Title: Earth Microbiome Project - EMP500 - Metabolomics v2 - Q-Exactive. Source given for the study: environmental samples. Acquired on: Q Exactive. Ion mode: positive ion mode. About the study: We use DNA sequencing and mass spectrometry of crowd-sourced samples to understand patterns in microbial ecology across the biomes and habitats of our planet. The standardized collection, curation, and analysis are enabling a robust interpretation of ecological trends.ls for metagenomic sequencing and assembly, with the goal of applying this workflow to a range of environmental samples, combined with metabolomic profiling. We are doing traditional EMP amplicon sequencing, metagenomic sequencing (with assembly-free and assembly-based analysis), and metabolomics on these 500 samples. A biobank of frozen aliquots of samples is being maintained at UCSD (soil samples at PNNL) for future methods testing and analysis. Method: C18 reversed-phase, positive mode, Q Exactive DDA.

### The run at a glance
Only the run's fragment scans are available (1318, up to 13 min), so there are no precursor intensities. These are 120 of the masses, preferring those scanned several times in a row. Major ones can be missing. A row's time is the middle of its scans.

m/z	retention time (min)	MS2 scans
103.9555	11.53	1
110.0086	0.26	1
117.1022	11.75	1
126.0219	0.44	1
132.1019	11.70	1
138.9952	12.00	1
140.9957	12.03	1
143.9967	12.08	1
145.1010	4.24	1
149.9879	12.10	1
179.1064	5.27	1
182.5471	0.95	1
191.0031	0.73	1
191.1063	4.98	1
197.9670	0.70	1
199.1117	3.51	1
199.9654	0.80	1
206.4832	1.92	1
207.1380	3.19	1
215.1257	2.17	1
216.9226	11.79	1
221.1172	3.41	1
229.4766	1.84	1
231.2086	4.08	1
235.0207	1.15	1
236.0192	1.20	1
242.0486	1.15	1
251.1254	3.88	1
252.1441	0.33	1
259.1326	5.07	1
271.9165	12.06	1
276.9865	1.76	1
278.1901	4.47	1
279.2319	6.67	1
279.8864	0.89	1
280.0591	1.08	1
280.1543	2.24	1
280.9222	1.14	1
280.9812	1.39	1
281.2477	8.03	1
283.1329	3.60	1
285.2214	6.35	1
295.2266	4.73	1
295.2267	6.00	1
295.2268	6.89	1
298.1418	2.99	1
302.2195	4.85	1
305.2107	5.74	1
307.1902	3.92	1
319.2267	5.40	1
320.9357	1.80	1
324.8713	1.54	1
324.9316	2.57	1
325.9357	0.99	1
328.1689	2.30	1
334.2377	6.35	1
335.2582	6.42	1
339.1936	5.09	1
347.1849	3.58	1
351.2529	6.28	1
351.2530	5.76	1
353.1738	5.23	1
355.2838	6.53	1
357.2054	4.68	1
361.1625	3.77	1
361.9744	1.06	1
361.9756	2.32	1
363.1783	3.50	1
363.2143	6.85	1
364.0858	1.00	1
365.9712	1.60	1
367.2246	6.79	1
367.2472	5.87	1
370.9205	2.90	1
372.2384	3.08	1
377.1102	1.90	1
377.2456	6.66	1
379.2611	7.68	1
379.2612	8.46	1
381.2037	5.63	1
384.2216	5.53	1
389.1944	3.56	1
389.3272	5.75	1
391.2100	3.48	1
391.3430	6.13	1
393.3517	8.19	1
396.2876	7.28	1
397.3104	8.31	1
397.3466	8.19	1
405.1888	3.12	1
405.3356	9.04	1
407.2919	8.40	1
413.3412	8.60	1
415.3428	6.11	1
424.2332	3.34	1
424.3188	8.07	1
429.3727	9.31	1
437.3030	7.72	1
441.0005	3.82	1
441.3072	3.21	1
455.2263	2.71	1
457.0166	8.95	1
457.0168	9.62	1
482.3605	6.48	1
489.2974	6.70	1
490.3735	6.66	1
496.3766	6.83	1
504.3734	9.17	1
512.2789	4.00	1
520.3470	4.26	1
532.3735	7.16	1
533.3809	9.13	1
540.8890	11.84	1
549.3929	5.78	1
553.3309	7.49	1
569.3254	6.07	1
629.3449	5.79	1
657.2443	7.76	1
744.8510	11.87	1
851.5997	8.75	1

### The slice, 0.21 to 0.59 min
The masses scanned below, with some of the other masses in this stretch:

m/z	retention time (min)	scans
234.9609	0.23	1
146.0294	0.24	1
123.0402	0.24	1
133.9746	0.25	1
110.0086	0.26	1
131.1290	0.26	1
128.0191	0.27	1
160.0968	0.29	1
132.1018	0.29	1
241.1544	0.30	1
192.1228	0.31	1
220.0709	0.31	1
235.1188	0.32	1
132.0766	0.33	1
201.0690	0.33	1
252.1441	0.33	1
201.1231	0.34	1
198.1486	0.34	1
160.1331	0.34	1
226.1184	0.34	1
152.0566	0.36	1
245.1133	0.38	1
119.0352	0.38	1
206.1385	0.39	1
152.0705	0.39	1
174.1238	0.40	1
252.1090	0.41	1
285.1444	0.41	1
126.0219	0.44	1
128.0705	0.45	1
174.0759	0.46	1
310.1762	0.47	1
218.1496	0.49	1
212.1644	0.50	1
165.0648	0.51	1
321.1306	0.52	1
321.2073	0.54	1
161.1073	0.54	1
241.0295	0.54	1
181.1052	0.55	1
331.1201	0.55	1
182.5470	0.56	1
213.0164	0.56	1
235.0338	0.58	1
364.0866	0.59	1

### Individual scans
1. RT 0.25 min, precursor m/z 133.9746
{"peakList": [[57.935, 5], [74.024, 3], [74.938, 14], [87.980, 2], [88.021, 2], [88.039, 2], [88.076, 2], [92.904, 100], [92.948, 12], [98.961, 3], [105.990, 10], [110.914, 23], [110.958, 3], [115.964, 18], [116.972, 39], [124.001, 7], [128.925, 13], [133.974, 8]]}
Likely inorganic or metal-containing ion. This scan alone may not settle the call. (p = 0.78)

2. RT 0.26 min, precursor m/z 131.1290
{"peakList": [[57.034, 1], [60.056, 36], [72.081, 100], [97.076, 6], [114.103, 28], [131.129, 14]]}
Assigned product ions: 114.103 C5H12N3+, 72.081 C4H10N+. Best structure, with high confidence: Agmatine, N=C(N)NCCCCN (C5H14N4, [M+H]+). (p = 0.95). Likely class: Organonitrogen compounds.
Chance of each structure for C5H14N4 [M+H]+: Agmatine, N=C(N)NCCCCN (0.95); something else (0.05)

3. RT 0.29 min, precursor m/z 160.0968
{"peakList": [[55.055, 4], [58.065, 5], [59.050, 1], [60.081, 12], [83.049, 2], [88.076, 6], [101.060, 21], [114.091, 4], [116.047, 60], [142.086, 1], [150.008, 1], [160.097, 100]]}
[M+H]+ of C7H13NO3. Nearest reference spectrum C2:0 N-Acyl 5-aminovaleric acid, CC(=O)NCCCCC(=O)O; the fit is partial, so an isomer is as likely.

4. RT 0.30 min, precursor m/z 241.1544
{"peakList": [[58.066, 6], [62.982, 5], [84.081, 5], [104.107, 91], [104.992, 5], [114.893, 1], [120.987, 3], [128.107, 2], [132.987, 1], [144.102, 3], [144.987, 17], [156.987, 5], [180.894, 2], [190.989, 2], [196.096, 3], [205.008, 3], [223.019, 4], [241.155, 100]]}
Best ion formula, uncertain: C12H21N2O3+. This spectrum alone may not be enough to confirm it. (p = 0.66)

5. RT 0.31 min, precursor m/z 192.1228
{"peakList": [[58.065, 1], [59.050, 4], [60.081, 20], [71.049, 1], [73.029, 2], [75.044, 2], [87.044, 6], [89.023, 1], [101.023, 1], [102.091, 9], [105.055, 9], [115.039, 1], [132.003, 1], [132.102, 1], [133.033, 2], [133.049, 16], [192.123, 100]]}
Mass differences fit C3H9N to 133.049, C5H8O4 to 60.081. Ion C8H18NO4+, likely [M]+ of C8H18NO4; structure open. (p = 0.74).
Chance of each structure for C8H18NO4 [M]+: COC(C(=O)O)C(O)C[N+](C)(C)C (in silico) (0.15); COC(=O)C(O)C(O)C[N+](C)(C)C (in silico) (0.04); something else (0.81)

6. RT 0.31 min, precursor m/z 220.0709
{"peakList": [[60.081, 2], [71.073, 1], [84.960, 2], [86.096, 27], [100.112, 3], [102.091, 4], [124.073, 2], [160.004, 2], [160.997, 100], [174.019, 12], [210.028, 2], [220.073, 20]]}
Mass differences fit C3H9N to 160.997. Best ion formula, uncertain: C6H16NNaO4P+. (p = 0.50).
Chance of each structure for C6H16NO4P [M+Na]+: 2-[hydroxy(methoxy)phosphoryl]oxyethyl-trimethylazanium, COP(=O)([O-])OCC[N+](C)(C)C (0.21); something else (0.79)

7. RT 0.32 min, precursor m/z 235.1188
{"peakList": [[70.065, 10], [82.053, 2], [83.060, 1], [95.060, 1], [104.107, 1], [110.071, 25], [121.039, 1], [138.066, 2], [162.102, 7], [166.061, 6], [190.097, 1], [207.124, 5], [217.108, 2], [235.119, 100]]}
Marker ions: 110.071 histidine immonium, 70.065 pyrrolinium (proline/pyrrolidine immonium). Putatively Cyclo(his-pro) (C11H14N4O2, [M+H]+): O=C1NC(Cc2cnc[nH]2)C(=O)N2CCCC12 Stereochemistry is not determined.

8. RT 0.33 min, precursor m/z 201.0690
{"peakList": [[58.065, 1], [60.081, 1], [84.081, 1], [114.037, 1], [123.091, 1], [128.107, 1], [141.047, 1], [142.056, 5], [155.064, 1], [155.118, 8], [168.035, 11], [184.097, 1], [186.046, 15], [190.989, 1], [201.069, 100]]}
Assigned product ions: 155.064 C7H11N2S+, 123.091 C7H11N2+, 84.081 C5H10N+, 58.065 C3H8N+. Ion C8H13N2O2S+, likely [M+H]+ of C8H12N2O2S; structure open. (p = 0.94)

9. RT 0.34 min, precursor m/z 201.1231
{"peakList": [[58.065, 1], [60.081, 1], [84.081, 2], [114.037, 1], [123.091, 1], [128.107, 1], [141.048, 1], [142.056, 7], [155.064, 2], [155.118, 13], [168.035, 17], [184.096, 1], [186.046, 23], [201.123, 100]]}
Mass differences fit CH2O2 to 155.118. The ion is C9H17N2O3+. This scan alone may not settle the call.

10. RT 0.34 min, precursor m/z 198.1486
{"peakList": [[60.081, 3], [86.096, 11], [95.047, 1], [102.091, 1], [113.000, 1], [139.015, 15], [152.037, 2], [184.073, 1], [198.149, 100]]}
Best ion formula, uncertain: C11H20NO2+.

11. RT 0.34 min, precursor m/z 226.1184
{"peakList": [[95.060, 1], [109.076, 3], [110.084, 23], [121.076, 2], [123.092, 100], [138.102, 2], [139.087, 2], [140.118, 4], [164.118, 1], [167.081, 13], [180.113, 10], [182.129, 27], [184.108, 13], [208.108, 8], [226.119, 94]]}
Ion C10H16N3O3+, likely [M+H]+ of C10H15N3O3; structure open. (p = 0.99).
Chance of each structure for C10H15N3O3 [M+H]+: CC(=O)NC(Cc1cnc(C)n1C)C(=O)O (in silico) (0.14); CC(=O)NC(Cc1c(C)ncn1C)C(=O)O (in silico) (0.03); something else (0.83)

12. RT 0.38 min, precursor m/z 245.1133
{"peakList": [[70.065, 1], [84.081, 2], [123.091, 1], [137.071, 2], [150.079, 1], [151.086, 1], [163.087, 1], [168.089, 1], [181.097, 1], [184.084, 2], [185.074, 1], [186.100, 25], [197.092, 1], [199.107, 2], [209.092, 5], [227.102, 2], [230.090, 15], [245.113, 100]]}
Mass differences fit 2 H2O to 209.092. Likely Palythine, COC1=C(NCC(=O)O)CC(O)(CO)CC1=N (C10H16N2O5, [M+H]+). (p = 0.79).
Chance of each structure for C10H16N2O5 [M+H]+: Palythine, COC1=C(NCC(=O)O)CC(O)(CO)CC1=N (0.79); something else (0.21)

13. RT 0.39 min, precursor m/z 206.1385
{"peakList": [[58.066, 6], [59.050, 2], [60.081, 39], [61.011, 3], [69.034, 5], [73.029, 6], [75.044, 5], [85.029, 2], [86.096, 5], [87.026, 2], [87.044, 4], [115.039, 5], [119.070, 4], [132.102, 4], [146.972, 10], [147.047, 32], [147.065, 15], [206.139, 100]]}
Mass differences fit C3H9N to 147.065, C6H10O4 to 60.081. Ion C9H20NO4+, likely [M+H]+ of C9H19NO4; structure open. (p = 0.71).
Chance of each structure for C9H20NO4 [M]+: C[N+](C)(C)CC1OC(CO)C(O)C1O (0.15); something else (0.85)

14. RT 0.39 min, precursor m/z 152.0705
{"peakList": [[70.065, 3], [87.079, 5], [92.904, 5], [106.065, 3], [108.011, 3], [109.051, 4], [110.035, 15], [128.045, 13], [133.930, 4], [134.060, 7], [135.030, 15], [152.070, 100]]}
Mass differences fit H2O to 134.060, CH2O2 to 106.065. Ion C8H10NO2+, likely [M+H]+ of C8H9NO2; structure open.

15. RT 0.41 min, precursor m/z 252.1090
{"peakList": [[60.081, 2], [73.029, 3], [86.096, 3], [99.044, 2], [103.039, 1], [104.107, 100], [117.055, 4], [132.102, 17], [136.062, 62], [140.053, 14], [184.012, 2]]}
The ion is C10H14N5O3+.

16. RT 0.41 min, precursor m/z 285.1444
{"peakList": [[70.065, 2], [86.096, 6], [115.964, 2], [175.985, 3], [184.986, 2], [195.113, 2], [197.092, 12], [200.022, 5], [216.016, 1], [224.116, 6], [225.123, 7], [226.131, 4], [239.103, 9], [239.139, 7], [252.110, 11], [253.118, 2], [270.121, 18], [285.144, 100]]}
Mass differences fit CH4O to 253.118, CH2O2 to 239.139, C2H6O to 239.103, C2H4O2 to 225.123. Likely Palythene, CC=CNC1=C(OC)C(=NCC(=O)O)CC(O)(CO)C1 (C13H20N2O5, [M+H]+). (p = 0.73). Likely class: Carboxylic acids and derivatives.
Chance of each structure for C13H20N2O5 [M+H]+: Palythene, CC=CNC1=C(OC)C(=NCC(=O)O)CC(O)(CO)C1 (0.73); something else (0.27)

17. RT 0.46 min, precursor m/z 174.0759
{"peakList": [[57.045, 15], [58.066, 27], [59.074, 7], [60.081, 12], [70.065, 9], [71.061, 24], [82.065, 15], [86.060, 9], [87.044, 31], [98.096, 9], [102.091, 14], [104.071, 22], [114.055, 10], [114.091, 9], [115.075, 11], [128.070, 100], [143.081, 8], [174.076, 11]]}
Assigned ions: 128.070 C6H10NO2+, 104.071 C4H10NO2+, 87.044 C4H7O2+, 58.066 C3H8N+. Ion C7H12NO4+, likely [M+H]+ of C7H11NO4; structure open. (p = 0.91).
Chance of each structure for C7H11NO4 [M+H]+: CC(=O)C(=O)NCCCC(=O)O (in silico) (0.13); 2,6-Piperidinedicarboxylic acid, O=C(O)C1CCCC(C(=O)O)N1 (0.05); something else (0.82)

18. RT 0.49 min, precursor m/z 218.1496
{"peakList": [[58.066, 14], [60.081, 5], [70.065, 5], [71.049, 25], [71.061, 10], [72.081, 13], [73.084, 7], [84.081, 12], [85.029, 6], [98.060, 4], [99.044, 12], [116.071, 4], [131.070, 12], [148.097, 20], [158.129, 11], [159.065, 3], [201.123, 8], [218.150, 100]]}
Best ion formula, uncertain: C9H20N3O3+. (p = 0.73)

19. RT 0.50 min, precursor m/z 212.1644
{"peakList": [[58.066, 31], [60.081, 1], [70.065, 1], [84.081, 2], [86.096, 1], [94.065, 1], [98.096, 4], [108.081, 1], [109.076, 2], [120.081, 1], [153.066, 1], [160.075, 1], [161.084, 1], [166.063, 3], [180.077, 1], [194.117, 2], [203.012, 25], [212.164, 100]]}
Best ion formula, uncertain: C12H22NO2+. (p = 0.85)

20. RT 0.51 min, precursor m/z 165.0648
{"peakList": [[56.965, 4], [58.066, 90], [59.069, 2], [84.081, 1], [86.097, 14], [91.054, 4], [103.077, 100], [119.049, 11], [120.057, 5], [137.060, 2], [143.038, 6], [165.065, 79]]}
By mass alone: 86.097 C5H12N+, 58.066 C3H8N+.

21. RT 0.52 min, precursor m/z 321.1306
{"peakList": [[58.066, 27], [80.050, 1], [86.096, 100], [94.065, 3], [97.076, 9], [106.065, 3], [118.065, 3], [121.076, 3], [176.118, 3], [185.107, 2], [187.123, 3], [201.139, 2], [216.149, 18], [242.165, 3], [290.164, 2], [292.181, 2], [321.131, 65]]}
By mass alone: 97.076 C5H9N2+, 86.096 C5H12N+, 58.066 C3H8N+. Ranked ion formulas (unconfirmed): C13H17N6O4+, score 0.22.

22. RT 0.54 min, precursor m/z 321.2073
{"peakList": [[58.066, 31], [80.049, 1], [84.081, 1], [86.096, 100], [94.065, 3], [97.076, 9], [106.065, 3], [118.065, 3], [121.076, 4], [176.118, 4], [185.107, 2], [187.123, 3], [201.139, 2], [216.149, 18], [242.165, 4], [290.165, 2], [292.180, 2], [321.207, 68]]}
Best ion formula, uncertain: C20H25N4+. (p = 0.76)

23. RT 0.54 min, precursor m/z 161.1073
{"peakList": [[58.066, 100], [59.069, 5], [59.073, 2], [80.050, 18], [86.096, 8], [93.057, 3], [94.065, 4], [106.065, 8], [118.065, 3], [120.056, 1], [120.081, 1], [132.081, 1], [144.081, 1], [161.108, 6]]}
Assigned ions: 106.065 C7H8N+, 80.050 C5H6N+, 58.066 C3H8N+. The ion is C10H13N2+. (p = 0.93)

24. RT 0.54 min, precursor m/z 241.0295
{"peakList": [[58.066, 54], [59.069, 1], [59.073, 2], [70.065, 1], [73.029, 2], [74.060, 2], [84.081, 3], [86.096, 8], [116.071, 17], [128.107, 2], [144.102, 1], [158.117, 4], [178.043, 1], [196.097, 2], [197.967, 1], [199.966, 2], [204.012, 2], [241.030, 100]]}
No confident match or formula.

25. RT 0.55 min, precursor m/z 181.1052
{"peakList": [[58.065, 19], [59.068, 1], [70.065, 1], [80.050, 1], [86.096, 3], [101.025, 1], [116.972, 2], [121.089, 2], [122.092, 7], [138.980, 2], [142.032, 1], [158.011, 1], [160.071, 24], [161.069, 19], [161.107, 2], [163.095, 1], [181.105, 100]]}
Best ion formula, uncertain: C10H14NO2+. The selected precursor is its M+1 isotope peak.

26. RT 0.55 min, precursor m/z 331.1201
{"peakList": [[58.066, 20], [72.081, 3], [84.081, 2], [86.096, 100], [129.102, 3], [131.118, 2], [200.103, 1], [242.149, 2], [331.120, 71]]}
By mass alone: 86.096 C5H12N+, 58.066 C3H8N+. Ranked ion formulas (unconfirmed): C18H20ClN2O2+, score 0.30.

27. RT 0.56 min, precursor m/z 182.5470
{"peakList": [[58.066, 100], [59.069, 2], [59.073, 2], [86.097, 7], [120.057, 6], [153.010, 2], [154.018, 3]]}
Unassigned.

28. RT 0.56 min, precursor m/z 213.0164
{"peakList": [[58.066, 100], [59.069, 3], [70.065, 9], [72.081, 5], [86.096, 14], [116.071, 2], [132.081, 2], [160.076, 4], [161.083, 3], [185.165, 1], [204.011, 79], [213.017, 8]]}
By mass alone: 58.066 C3H8N+.

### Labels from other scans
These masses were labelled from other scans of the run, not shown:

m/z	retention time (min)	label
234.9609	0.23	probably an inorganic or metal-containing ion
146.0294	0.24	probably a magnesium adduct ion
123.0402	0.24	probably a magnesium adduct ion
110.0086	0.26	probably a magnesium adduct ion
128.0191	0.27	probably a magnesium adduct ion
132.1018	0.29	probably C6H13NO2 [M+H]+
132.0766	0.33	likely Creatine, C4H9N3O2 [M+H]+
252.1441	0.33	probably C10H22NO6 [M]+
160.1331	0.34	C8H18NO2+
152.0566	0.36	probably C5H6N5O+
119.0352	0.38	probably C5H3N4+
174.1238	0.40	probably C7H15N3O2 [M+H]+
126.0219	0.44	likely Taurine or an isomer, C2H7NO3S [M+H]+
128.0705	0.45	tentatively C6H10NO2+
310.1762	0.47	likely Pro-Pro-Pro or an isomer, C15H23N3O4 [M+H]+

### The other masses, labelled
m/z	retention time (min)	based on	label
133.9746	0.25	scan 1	probably an inorganic or metal-containing ion
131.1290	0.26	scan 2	Agmatine, C5H14N4 [M+H]+
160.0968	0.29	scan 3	tentatively C2:0 N-Acyl 5-aminovaleric acid or an isomer, C7H13NO3 [M+H]+
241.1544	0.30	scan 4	tentatively C12H21N2O3+
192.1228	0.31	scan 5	probably C8H18NO4 [M]+
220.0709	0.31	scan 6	tentatively C6H16NNaO4P+
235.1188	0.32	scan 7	putatively Cyclo(his-pro), C11H14N4O2 [M+H]+
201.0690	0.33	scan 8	probably C8H12N2O2S [M+H]+
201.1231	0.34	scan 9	probably C9H17N2O3+
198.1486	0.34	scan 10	tentatively C11H20NO2+
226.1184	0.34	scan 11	probably C10H15N3O3 [M+H]+
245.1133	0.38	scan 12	likely Palythine, C10H16N2O5 [M+H]+
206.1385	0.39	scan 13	probably C9H19NO4 [M+H]+
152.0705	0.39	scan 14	probably C8H9NO2 [M+H]+
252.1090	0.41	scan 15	probably C10H14N5O3+
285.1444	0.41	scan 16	likely Palythene, C13H20N2O5 [M+H]+
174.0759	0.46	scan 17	probably C7H11NO4 [M+H]+
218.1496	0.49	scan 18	tentatively C9H20N3O3+
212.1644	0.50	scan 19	tentatively C12H22NO2+
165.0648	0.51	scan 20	unlabelled
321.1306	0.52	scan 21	unlabelled
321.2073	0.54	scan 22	tentatively C20H25N4+
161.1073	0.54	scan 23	C10H13N2+
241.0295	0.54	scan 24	unlabelled
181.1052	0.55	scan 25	perhaps an isotope peak of C10H14NO2+
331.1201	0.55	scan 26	unlabelled
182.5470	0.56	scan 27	unlabelled
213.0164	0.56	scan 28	unlabelled
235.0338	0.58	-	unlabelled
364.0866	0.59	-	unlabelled